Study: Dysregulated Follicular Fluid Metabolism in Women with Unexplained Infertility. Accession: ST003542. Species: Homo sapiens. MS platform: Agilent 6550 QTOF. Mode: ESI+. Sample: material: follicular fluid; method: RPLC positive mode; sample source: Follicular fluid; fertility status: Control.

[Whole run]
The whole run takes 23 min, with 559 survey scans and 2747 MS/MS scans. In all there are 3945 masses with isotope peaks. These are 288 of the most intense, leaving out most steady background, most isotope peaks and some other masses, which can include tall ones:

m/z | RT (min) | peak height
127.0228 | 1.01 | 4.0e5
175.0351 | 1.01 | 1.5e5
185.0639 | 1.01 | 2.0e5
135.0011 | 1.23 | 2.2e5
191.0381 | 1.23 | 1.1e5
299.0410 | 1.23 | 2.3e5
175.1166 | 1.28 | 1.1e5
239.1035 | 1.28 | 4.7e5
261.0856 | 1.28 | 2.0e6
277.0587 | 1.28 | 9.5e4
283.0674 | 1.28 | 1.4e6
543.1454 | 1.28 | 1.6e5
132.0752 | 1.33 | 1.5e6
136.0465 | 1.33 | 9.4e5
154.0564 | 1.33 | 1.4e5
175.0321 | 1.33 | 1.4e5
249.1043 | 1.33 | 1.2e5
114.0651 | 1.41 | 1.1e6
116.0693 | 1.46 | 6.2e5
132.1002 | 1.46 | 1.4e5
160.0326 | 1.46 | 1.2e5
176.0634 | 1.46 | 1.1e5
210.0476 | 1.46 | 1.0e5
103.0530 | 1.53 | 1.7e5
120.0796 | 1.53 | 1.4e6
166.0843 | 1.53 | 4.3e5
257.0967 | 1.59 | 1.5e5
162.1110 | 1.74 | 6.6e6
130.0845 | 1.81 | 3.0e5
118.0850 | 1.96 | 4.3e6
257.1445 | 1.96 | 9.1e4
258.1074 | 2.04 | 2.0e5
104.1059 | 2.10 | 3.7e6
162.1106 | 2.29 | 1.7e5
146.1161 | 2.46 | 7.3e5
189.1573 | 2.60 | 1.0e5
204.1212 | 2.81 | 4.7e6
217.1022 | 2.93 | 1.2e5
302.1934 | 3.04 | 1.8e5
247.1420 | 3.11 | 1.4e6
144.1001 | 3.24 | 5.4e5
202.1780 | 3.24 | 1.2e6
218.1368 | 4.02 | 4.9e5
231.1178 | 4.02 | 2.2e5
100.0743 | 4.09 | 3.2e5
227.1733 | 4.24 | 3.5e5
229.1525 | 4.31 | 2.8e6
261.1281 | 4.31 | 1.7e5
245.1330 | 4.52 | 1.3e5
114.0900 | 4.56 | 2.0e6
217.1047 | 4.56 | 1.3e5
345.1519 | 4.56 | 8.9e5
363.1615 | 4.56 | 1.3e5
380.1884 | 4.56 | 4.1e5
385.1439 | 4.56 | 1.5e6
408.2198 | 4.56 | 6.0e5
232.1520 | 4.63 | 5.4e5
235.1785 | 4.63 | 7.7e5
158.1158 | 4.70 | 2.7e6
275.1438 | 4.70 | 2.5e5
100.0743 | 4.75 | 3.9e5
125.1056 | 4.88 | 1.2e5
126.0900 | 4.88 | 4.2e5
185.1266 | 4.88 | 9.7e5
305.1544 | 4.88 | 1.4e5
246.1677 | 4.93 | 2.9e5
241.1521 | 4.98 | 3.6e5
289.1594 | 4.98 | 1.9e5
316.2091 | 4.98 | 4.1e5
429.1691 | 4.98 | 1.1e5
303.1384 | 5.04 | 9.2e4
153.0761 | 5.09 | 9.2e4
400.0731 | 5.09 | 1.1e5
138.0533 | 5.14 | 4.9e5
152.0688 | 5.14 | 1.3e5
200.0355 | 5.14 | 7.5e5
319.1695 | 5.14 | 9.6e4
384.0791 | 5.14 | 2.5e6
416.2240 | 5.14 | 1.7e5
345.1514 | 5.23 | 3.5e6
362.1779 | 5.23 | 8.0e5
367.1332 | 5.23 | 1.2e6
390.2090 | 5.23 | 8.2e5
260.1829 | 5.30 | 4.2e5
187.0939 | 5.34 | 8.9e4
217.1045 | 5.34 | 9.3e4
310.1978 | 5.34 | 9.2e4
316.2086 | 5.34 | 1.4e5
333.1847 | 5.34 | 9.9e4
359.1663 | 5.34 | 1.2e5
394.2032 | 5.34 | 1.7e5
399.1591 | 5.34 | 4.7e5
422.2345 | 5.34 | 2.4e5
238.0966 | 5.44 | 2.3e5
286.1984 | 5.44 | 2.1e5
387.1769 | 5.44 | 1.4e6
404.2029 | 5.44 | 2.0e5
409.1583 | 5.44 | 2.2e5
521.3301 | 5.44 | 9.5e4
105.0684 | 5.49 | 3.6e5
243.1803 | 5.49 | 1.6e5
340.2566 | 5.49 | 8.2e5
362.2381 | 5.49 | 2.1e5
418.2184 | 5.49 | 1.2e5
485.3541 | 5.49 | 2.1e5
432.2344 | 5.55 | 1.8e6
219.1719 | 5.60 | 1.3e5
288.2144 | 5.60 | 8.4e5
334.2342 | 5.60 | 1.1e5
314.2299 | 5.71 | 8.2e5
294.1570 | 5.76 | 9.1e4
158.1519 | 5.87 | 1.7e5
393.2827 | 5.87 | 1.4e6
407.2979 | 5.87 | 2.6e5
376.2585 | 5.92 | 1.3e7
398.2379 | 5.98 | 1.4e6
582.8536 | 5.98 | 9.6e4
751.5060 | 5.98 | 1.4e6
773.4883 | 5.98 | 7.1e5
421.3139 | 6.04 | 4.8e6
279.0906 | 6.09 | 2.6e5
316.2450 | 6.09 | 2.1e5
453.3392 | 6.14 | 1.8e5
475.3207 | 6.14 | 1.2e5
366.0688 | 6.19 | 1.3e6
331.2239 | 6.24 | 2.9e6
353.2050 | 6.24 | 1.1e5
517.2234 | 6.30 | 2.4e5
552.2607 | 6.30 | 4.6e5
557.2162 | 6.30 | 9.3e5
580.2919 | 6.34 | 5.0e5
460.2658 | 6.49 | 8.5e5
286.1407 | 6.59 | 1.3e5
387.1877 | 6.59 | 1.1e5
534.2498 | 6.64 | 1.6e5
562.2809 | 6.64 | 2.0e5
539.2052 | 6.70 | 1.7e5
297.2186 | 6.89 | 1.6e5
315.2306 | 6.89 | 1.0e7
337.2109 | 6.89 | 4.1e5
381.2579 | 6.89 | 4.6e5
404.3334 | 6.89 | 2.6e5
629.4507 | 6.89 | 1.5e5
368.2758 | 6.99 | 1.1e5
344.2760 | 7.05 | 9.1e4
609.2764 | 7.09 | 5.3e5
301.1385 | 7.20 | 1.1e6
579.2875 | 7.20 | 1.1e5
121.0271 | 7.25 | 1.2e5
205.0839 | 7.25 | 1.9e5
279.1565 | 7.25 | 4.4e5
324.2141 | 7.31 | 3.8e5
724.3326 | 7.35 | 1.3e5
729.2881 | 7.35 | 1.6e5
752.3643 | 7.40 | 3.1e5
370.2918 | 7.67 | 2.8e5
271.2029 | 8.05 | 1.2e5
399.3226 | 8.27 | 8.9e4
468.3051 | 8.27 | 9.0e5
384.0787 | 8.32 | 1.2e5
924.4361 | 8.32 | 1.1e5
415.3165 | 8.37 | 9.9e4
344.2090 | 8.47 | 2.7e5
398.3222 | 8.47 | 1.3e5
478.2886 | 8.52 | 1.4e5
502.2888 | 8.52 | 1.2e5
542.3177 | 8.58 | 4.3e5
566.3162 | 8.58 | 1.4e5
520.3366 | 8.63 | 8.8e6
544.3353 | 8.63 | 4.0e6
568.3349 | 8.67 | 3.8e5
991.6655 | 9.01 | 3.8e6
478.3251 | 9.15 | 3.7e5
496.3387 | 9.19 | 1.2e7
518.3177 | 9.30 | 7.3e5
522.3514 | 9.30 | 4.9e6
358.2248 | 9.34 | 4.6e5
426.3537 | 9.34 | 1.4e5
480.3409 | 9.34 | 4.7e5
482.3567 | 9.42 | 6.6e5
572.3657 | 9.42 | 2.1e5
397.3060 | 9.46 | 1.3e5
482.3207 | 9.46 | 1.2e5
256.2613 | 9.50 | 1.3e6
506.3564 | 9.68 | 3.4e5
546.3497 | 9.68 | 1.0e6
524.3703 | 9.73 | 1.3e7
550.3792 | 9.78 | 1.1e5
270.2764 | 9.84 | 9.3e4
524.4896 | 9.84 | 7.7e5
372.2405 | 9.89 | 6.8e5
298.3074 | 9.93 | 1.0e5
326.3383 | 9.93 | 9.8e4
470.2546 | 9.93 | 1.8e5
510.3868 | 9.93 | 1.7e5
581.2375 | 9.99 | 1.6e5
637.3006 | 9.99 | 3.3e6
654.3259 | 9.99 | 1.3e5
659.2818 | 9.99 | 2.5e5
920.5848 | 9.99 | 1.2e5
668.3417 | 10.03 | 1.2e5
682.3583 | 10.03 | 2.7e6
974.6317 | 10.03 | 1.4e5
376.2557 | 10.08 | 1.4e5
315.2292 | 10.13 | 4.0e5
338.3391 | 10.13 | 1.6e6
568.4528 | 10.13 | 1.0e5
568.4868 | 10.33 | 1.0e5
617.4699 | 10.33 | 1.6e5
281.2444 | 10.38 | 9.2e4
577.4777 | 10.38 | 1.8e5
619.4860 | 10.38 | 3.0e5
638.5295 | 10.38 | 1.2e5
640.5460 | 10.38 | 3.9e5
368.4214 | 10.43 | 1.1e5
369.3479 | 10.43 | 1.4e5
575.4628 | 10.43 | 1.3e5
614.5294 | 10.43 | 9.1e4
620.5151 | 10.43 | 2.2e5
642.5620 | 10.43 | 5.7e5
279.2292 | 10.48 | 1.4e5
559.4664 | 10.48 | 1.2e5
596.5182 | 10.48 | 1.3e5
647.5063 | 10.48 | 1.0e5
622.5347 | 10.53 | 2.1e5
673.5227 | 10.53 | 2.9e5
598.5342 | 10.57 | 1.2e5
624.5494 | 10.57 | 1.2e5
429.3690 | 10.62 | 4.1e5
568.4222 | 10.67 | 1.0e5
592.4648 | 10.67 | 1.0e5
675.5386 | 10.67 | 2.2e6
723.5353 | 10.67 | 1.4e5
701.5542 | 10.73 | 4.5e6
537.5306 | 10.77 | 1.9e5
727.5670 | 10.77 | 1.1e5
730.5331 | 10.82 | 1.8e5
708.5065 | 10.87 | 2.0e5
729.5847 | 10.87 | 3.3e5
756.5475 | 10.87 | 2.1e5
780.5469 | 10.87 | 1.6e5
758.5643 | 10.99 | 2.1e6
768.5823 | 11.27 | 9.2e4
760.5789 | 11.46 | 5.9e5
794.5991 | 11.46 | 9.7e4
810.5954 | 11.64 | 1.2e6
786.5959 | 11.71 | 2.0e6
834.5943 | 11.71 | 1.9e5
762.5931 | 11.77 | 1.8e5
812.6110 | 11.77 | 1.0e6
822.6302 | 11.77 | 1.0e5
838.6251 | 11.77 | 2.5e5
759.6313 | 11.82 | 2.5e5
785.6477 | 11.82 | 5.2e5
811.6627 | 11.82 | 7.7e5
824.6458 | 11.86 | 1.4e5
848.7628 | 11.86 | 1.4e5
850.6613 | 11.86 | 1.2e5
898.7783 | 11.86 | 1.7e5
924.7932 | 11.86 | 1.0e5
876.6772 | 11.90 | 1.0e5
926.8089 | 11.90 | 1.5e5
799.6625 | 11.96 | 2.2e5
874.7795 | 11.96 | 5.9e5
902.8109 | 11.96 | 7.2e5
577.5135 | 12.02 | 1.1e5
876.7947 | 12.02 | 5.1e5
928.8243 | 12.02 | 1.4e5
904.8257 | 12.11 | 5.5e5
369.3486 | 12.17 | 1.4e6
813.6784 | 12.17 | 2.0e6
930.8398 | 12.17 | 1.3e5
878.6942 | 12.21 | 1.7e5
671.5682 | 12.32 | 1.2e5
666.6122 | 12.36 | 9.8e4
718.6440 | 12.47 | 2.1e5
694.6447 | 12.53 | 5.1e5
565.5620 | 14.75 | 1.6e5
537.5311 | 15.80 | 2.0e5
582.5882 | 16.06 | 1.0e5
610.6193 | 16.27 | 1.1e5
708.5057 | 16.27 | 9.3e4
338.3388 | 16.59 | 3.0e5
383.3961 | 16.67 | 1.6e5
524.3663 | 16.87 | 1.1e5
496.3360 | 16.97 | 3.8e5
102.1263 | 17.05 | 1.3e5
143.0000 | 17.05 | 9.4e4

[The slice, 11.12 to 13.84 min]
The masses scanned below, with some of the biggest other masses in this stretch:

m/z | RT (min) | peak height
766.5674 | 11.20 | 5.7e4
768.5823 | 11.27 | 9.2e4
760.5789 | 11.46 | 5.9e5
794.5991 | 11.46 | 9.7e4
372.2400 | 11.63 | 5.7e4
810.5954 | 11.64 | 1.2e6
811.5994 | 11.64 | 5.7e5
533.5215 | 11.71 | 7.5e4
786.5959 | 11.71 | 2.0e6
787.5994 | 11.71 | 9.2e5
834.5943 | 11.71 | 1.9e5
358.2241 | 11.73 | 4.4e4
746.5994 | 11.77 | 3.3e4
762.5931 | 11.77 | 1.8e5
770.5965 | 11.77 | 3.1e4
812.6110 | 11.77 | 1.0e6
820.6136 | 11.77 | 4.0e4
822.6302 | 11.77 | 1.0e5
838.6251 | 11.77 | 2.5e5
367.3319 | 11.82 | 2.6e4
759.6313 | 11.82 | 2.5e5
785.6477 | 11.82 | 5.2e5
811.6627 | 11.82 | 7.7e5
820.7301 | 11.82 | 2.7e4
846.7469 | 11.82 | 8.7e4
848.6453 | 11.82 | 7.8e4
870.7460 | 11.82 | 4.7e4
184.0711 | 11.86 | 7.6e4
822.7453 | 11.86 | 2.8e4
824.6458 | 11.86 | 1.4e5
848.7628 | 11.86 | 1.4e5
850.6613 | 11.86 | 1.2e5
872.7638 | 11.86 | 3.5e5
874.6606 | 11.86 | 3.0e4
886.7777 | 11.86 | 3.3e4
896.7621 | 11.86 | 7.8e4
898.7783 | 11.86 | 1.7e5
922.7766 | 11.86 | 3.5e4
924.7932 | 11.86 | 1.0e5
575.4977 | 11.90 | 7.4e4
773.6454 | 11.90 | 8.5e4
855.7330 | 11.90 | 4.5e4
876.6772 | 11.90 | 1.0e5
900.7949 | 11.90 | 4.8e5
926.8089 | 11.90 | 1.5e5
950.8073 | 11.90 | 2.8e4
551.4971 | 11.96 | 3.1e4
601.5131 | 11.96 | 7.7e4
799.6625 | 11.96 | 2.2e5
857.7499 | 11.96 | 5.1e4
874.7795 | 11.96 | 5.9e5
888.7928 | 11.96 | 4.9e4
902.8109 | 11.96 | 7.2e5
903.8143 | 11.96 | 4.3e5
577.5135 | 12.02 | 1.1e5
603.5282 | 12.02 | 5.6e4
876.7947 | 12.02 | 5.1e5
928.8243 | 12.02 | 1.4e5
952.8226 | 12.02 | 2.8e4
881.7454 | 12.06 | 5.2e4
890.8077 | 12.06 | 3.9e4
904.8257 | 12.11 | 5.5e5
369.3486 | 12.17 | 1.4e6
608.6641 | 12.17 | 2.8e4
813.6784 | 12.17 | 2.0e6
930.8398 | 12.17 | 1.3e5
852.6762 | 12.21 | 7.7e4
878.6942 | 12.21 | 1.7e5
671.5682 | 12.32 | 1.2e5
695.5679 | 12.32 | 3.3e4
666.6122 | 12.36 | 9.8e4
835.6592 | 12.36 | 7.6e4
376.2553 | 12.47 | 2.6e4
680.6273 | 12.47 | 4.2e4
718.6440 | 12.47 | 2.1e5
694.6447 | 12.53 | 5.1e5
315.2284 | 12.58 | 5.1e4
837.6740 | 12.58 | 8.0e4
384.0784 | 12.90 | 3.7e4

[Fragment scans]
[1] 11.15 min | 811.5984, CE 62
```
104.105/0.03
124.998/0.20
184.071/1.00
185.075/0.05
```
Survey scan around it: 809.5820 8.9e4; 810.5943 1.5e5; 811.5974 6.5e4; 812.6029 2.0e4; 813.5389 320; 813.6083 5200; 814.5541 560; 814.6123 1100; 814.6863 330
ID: Lipid PC 38:4 (C46H84NO8P, [M+H]+); chains and positions are not fixed. What was isolated is the M+1 isotope of that ion. Confidence 0.91.

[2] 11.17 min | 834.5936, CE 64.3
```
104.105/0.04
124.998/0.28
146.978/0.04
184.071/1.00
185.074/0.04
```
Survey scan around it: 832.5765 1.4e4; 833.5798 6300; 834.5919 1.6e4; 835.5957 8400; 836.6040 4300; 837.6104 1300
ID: Probably PC 40:6, C48H84NO8P, as [M+H]+. Confidence 0.85.
Peaks: 124.998 C2H6O4P+ | 184.071 C5H15NO4P+

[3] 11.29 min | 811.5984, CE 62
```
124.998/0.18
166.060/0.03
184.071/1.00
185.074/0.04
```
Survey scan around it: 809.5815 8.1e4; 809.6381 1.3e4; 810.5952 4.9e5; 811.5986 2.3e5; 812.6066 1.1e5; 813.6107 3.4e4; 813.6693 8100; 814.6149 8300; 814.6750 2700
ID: Probably PC 38:4, C46H84NO8P, as [M+H]+. What was isolated is the M+1 isotope of that ion. Confidence 0.84.

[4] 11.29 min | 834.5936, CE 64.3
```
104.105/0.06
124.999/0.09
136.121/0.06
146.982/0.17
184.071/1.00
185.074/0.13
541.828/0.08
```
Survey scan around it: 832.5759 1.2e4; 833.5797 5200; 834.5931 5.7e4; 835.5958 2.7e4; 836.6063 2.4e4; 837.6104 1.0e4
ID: Probably PC 40:6, C48H84NO8P, as [M+H]+. Confidence 0.84.
Peaks: 104.105 C5H14NO+ | 124.999 C2H6O4P+ | 146.982 C4H4O4P+ | 184.071 C5H15NO4P+

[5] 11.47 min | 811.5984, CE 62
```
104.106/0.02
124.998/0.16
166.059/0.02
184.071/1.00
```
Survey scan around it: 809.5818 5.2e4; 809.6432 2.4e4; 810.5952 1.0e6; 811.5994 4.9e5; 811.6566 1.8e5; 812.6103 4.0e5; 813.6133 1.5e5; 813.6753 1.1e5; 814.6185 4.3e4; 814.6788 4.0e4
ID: Probably PC 38:4, C46H84NO8P, as [M+H]+. What was isolated is the M+1 isotope of that ion. Confidence 0.84.

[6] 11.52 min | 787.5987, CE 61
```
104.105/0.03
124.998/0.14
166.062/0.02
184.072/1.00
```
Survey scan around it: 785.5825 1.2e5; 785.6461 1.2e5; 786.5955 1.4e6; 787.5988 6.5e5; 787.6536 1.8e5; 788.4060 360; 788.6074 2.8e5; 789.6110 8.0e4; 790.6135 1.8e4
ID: Composition C44H85NO8P+; not identified further. What was isolated is the M+1 isotope of that ion. Confidence 0.98.

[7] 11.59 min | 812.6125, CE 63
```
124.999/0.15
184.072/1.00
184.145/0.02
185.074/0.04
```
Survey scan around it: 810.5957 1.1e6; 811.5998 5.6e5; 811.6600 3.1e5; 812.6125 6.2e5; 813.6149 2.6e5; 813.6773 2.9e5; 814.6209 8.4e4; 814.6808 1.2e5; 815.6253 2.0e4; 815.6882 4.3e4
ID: phosphatidylcholine; PC 38:3; C46H86NO8P; [M+H]+.
Peaks: 124.999 C2H6O4P+ | 184.072 C5H15NO4P+

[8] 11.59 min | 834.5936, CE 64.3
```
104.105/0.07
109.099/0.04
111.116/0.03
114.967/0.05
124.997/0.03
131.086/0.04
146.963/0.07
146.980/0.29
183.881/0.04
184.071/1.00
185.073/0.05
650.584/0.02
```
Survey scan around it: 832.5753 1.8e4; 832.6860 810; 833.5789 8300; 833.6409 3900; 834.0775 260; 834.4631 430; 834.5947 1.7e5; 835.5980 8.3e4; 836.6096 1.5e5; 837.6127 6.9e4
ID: Comes out with scan 7, and the two masses fit one molecule, C46H86NO8P, as [M+H]+ there and [M+Na]+ here. Without that clue: Lipid PC 40:6 (C48H84NO8P, [M+H]+); chains and positions are not fixed. A better scan would help confirm this. Confidence 0.93.
Peaks: 104.105 C5H14NO+ | 184.071 C5H15NO4P+

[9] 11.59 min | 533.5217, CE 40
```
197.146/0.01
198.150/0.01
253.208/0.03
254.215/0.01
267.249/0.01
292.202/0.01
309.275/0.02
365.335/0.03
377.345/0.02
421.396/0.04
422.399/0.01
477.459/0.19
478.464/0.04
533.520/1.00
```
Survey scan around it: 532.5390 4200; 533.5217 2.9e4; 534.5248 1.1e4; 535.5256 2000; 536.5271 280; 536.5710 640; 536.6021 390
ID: Mass differences fit C4H8 to 477.459. Candidate ion formulas, none certain: C36H69O2+, score 0.27. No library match.

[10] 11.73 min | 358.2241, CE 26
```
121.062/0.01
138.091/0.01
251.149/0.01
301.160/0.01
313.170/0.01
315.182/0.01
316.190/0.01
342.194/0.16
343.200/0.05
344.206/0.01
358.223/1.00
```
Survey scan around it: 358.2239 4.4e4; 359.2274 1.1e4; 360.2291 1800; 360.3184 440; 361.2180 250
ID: [M]+ of C24H28N3; a weak lead is CNc1ccc(C(=C2C=CC(=[N+](C)C)C=C2)c2ccc(N(C)C)cc2)cc1 or something close to it. Confidence 0.51.
Peaks: 342.194 C23H24N3+ (CH4 lost) | 358.223 precursor
Candidates for C24H28N3 [M]+, with the chance of each: CNc1ccc(C(=C2C=CC(=[N+](C)C)C=C2)c2ccc(N(C)C)cc2)cc1, p=0.37 | something else, p=0.63

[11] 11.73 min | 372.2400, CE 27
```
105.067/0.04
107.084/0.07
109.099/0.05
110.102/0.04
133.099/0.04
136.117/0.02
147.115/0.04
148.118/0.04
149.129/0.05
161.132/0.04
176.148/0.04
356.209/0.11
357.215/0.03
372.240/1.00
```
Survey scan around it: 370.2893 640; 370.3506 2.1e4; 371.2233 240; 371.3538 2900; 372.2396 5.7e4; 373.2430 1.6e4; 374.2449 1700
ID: Ion formula probably C25H30N3+.

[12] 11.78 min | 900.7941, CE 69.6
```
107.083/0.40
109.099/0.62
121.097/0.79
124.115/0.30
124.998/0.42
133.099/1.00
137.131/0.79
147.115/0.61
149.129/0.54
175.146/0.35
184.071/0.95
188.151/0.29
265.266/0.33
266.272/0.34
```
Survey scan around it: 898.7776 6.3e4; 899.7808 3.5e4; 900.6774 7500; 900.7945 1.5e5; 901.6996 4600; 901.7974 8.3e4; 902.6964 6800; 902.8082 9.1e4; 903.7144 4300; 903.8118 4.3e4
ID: Small ions: 147.115 C11H15+, 137.131 C10H17+, 133.099 C10H13+. Formula: undetermined. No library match.

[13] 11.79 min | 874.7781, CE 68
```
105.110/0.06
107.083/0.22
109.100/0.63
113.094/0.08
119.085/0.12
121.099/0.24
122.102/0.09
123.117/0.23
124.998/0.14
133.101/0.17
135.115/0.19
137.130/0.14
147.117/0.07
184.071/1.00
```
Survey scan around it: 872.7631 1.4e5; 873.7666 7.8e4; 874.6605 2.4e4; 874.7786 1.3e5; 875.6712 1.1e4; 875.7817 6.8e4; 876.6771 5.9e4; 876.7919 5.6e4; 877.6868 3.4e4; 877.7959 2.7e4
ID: Small ions: 135.115 C10H15+, 121.099 C9H13+, 119.085 C9H11+, 109.100 C8H13+, 107.083 C8H11+. Formula: undetermined. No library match.

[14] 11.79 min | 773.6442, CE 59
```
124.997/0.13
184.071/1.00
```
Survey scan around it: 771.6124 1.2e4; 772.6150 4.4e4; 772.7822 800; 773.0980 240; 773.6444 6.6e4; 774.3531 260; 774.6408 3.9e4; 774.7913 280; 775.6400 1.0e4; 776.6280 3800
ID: C44H90N2O6P+; most likely C44H89N2O6P as [M+H]+. No structure assigned. Confidence 0.90.
Peaks: 124.997 C4HN2O3+ | 184.071 C5H15NO4P+

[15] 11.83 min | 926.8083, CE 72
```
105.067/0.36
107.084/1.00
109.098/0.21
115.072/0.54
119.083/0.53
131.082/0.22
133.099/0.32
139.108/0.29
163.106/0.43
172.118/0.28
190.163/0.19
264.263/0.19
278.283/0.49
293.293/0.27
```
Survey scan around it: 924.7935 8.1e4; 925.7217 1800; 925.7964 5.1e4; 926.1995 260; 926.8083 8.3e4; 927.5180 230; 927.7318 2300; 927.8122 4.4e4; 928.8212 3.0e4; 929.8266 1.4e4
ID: C59H108NO6+; most likely C59H104O6 as [M+NH4]+. No structure assigned. Much of the strong signal is not assigned to this ion.

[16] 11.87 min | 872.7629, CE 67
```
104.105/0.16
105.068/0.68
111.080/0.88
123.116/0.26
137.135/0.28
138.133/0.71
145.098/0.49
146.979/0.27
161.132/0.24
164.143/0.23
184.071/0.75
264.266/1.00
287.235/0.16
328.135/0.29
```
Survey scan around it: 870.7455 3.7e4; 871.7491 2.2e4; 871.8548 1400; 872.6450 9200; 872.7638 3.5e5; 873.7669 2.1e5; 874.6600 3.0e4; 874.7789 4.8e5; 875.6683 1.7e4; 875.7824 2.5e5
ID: Small ions: 123.116 C9H15+, 111.080 C7H11O+, 105.068 C8H9+, 104.105 C5H14NO+. Possible markers: 104.105 (choline). Formula: undetermined. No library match.

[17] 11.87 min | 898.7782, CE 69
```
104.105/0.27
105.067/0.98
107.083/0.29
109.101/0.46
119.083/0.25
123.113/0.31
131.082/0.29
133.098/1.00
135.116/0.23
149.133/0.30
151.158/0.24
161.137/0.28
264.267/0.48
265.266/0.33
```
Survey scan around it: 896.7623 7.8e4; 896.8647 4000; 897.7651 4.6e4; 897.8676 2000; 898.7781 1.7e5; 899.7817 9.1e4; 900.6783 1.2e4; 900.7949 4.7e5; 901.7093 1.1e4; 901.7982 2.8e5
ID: Composition C57H104NO6+; not identified further. A better scan would help confirm this. Much of the strong signal is not assigned to this ion.

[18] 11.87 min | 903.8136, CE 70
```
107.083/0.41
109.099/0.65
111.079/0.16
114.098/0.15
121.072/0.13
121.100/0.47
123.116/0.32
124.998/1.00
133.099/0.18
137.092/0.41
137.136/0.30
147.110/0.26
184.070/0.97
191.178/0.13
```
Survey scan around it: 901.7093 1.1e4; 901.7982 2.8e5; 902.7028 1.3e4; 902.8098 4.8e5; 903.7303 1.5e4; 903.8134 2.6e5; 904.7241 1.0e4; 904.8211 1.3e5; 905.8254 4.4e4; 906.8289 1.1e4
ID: Small ions: 147.110 C6H15N2O2+, 133.099 C10H13+, 121.100 C9H13+, 109.099 C8H13+. Formula: undetermined. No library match.

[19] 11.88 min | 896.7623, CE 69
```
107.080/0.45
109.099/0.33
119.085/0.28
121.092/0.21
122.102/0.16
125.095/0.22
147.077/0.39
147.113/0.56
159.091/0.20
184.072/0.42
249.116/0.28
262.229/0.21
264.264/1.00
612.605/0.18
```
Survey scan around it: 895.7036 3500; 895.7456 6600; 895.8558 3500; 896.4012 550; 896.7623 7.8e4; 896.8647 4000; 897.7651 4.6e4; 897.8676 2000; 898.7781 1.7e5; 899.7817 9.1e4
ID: Small ions: 125.095 C8H13O+, 119.085 C9H11+, 109.099 C8H13+, 107.080 C3H11N2O2+. Formula: undetermined. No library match.

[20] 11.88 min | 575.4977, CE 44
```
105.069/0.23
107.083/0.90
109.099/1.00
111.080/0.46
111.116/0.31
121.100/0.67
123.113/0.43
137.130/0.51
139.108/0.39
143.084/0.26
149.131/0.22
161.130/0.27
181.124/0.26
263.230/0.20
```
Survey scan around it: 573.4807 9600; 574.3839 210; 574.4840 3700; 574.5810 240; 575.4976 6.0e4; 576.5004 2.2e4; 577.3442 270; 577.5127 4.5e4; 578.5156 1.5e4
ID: Ion formula probably C37H67O4+. A better scan would help confirm this. Confidence 0.79.
Peaks: 105.069 C8H9+ | 109.099 C8H13+ | 111.080 C7H11O+ | 111.116 C8H15+ | 121.100 C9H13+ | 137.130 C10H17+ | 143.084 C11H11+ | 149.131 C11H17+

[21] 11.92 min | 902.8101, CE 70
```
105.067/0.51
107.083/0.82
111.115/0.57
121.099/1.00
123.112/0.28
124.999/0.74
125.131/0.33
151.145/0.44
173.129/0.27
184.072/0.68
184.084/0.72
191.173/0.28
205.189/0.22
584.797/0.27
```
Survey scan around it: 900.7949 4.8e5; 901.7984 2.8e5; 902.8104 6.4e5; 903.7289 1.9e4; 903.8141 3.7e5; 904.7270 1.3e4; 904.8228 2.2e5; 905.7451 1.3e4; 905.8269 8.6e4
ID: Small ions: 125.131 C9H17+, 121.099 C9H13+, 111.115 C8H15+. Formula: undetermined. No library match.

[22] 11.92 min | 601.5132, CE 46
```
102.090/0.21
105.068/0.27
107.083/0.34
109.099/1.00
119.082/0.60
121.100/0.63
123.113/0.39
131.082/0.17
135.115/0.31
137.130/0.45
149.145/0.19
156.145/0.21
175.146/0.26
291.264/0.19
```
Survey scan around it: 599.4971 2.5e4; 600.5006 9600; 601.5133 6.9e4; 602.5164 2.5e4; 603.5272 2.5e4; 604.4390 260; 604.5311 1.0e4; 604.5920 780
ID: Ion formula probably C39H69O4+.

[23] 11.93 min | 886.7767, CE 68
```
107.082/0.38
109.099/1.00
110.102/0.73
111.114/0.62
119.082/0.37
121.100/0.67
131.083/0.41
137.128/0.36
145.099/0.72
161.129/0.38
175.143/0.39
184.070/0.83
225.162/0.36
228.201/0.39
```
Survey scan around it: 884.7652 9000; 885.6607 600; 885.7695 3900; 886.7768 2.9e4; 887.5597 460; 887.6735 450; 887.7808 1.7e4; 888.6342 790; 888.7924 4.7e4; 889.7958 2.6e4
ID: Small ions: 145.099 C11H13+, 121.100 C9H13+, 109.099 C8H13+. Formula: undetermined. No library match.

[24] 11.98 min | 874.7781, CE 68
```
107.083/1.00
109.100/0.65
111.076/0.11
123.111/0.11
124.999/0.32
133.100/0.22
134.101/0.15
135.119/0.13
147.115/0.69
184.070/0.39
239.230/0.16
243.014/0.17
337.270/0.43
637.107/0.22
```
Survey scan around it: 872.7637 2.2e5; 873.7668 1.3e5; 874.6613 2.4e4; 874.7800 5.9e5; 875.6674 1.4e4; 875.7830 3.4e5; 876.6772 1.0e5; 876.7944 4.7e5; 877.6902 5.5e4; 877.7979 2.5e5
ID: Small ions: 147.115 C11H15+, 133.100 C10H13+, 109.100 C8H13+. Formula: undetermined. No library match.

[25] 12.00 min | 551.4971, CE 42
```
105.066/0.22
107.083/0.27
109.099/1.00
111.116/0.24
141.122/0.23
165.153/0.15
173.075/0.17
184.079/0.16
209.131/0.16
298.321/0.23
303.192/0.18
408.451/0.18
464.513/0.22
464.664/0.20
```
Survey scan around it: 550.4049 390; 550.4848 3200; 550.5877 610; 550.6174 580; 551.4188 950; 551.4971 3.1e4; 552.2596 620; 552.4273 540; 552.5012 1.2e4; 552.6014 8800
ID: Ion formula probably C35H67O4+. Much of the strong signal is not assigned to this ion.

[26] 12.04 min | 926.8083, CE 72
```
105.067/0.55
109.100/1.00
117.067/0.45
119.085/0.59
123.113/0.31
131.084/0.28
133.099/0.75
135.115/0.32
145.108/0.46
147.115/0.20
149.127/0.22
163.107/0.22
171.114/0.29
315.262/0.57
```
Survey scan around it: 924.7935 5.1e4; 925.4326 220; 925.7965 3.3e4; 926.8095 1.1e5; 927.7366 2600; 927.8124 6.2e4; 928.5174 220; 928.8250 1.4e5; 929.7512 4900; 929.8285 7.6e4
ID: Composition C59H108NO6+; not identified further. A better scan would help confirm this. Confidence 0.98.
Peaks: 109.100 C8H13+ | 119.085 C9H11+ | 131.084 C10H11+ | 133.099 C10H13+ | 135.115 C10H15+ | 147.115 C11H15+ | 171.114 C13H15+

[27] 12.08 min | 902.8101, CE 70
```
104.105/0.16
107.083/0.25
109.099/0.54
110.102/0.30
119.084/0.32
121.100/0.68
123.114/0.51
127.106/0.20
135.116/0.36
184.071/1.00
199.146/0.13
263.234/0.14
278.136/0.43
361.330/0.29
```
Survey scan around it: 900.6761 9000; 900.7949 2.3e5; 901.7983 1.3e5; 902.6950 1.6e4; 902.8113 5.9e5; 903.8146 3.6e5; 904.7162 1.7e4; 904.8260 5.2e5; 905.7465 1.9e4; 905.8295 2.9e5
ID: Small ions: 135.116 C10H15+, 121.100 C9H13+, 119.084 C9H11+, 109.099 C8H13+. Formula: undetermined. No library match.

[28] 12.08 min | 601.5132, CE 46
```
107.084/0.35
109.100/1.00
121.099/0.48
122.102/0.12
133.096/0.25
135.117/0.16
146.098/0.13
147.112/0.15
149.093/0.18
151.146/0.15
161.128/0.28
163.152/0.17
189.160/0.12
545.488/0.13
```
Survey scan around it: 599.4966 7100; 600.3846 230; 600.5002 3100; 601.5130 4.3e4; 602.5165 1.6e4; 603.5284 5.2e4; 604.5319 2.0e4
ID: Ion formula probably C39H69O4+. Confidence 0.83.
Peaks: 107.084 C8H11+ | 109.100 C8H13+ | 121.099 C9H13+ | 151.146 C11H19+ | 545.488 C36H65O3+ (C3H4O lost)

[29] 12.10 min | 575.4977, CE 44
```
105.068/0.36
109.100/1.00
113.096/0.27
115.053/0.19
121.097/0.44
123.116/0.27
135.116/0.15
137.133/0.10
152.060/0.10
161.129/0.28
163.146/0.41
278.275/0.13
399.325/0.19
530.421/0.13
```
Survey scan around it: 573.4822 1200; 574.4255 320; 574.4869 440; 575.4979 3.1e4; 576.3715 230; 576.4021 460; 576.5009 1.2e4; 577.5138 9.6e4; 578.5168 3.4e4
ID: Ion formula probably C37H67O4+. Confidence 0.61.
Peaks: 105.068 C8H9+ | 109.100 C8H13+ | 115.053 C9H7+ | 123.116 C9H15+ | 135.116 C10H15+ | 163.146 C12H19+

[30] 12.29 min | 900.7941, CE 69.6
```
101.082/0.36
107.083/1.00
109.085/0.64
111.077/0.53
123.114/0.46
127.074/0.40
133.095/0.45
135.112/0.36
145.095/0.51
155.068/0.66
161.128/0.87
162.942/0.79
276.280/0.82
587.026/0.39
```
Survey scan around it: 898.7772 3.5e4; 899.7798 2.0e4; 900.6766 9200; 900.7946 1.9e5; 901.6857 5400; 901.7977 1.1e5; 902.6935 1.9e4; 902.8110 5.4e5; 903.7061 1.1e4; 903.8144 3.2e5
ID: Composition C57H106NO6+; not identified further. Much of the strong signal is not assigned to this ion.

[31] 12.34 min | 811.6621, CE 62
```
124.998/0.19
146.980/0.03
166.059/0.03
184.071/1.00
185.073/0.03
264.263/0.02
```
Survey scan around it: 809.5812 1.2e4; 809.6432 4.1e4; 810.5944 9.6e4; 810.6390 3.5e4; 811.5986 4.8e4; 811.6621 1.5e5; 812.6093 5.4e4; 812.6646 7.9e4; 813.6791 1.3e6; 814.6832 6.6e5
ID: C47H92N2O6P+; most likely C47H91N2O6P as [M+H]+. No structure assigned. Confidence 0.95.
Peaks: 124.998 C2H6O4P+ | 184.071 C5H15NO4P+

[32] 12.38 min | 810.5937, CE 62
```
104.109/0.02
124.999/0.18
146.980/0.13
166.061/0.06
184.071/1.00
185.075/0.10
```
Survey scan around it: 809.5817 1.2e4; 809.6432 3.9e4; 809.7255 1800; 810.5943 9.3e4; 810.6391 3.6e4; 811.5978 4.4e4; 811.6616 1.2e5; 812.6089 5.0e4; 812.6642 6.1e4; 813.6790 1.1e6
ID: C46H85NO8P+; most likely C46H84NO8P as [M+H]+. No structure assigned. Confidence 0.90.
Peaks: 124.999 C2H6O4P+ | 166.061 C5H13NO3P+ | 184.071 C5H15NO4P+

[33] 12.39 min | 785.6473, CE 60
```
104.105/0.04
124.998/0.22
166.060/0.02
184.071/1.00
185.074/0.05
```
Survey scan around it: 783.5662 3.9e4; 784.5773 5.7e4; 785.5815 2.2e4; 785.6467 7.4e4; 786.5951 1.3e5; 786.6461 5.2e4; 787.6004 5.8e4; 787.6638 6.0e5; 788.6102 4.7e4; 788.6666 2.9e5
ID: Level 3: SM 40:2;O2 | C45H89N2O6P | [M+H]+.
Peaks: 104.105 C5H14NO+ | 124.998 C2H6O4P+ | 184.071 C5H15NO4P+

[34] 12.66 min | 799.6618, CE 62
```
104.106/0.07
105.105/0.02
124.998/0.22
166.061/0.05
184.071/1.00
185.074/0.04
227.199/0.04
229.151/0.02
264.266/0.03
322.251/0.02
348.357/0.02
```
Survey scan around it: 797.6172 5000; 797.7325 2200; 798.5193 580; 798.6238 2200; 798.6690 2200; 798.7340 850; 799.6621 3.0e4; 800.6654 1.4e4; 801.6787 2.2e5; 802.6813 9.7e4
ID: Fragments are those of a sphingomyelin. Mass fits SM 41:2;O2, C46H91N2O6P, as [M+H]+. Sum composition; the individual chains are not resolved.
Peaks: 104.106 C5H14NO+ | 124.998 C2H6O4P+ | 166.061 C5H13NO3P+ | 184.071 C5H15NO4P+

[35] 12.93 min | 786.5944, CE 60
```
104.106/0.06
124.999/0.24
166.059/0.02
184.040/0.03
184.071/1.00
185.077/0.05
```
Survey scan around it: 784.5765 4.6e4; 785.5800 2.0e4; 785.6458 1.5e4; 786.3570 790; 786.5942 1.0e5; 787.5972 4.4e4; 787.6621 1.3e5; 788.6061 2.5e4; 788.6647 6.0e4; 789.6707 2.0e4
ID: phosphatidylcholine; PC 36:2; C44H84NO8P; [M+H]+.
Peaks: 104.106 C5H14NO+ | 124.999 C2H6O4P+ | 184.071 C5H15NO4P+

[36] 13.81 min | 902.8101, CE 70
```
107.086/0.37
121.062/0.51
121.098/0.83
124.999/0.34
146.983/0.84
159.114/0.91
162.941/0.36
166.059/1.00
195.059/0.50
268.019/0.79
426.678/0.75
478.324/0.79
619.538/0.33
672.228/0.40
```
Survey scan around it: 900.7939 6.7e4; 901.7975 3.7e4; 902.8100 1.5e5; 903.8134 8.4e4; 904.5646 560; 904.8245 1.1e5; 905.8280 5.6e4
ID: Composition C57H108NO6+; not identified further. A better scan would help confirm this. Much of the strong signal is not assigned to this ion.

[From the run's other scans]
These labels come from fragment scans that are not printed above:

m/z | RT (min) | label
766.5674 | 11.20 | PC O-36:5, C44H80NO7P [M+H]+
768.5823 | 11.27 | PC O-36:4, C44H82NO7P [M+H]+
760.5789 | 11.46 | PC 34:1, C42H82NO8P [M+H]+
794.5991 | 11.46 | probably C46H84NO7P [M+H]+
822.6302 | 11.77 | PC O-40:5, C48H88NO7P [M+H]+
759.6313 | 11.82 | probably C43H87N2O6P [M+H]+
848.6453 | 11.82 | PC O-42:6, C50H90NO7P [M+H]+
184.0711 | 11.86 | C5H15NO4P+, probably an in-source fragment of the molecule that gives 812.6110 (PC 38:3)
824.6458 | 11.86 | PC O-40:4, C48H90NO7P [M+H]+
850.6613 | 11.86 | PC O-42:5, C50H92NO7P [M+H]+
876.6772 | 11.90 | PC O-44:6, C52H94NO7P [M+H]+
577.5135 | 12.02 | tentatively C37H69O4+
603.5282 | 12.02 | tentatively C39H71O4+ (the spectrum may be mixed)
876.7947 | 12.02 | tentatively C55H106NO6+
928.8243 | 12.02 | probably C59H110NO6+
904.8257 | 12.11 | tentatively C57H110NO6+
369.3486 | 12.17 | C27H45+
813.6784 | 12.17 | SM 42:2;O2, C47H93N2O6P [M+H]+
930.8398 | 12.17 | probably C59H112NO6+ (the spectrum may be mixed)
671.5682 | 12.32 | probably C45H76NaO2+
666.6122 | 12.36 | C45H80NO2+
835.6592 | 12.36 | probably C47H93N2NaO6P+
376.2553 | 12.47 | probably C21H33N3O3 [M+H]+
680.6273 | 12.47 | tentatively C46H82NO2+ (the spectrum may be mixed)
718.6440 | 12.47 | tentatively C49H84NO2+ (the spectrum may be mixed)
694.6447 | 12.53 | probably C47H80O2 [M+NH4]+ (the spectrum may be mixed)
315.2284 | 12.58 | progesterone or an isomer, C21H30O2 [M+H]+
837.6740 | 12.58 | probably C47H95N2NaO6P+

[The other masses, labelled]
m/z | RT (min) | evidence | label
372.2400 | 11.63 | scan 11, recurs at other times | tentatively C25H30N3+ (perhaps background, or a peak's tail)
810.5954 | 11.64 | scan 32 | probably C46H84NO8P [M+H]+
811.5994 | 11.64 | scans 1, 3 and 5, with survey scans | probably an isotope peak of 810.5954
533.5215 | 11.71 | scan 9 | unknown
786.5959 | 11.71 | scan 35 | PC 36:2, C44H84NO8P [M+H]+
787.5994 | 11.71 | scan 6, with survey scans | probably an isotope peak of 786.5959
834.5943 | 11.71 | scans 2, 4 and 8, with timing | likely PC 40:6, C48H84NO8P [M+H]+, though it may just be [M+Na]+ of the molecule that gives 812.6110 (PC 38:3)
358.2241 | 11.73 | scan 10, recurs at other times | tentatively CNc1ccc(C(=C2C=CC(=[N+](C)C)C=C2)c2ccc(N(C)C)cc2)cc1 or an isomer, C24H28N3 [M]+, usually a lab contaminant (perhaps background, or a peak's tail)
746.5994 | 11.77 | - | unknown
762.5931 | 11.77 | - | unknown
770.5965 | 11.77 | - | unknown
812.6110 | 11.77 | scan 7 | PC 38:3, C46H86NO8P [M+H]+
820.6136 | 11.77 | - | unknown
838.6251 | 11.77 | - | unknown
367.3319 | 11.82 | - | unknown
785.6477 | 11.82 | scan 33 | SM 40:2;O2, C45H89N2O6P [M+H]+
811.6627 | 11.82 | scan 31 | probably C47H91N2O6P [M+H]+
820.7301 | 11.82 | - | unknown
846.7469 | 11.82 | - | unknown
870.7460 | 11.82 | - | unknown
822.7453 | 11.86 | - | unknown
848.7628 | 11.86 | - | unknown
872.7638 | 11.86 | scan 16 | unknown
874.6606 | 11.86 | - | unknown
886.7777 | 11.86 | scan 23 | unknown
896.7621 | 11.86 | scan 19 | unknown
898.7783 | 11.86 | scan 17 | probably C57H104NO6+ (the spectrum may be mixed)
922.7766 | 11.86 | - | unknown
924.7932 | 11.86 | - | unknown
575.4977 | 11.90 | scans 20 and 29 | tentatively C37H67O4+
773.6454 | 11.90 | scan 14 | probably C44H89N2O6P [M+H]+
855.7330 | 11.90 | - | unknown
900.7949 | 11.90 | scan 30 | probably C57H106NO6+ (the spectrum may be mixed)
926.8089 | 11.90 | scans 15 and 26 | probably C59H104O6 [M+NH4]+ (the spectrum may be mixed)
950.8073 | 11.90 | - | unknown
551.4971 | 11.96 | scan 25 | tentatively C35H67O4+ (the spectrum may be mixed)
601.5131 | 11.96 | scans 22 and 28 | tentatively C39H69O4+
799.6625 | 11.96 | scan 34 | SM 41:2;O2, C46H91N2O6P [M+H]+
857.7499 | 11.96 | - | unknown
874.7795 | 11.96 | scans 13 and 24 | unknown
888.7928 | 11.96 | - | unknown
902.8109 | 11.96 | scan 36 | probably C57H108NO6+ (the spectrum may be mixed)
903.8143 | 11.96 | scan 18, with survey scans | probably an isotope peak of 902.8109
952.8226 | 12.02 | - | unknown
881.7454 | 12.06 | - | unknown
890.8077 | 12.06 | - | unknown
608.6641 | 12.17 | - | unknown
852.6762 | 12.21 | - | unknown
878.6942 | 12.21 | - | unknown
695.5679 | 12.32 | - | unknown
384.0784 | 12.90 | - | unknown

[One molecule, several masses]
- At 11.77 min, 2 masses probably come from one molecule, PC 38:3 (C46H86NO8P): 812.6110 [M+H]+ and 184.0711 fragment.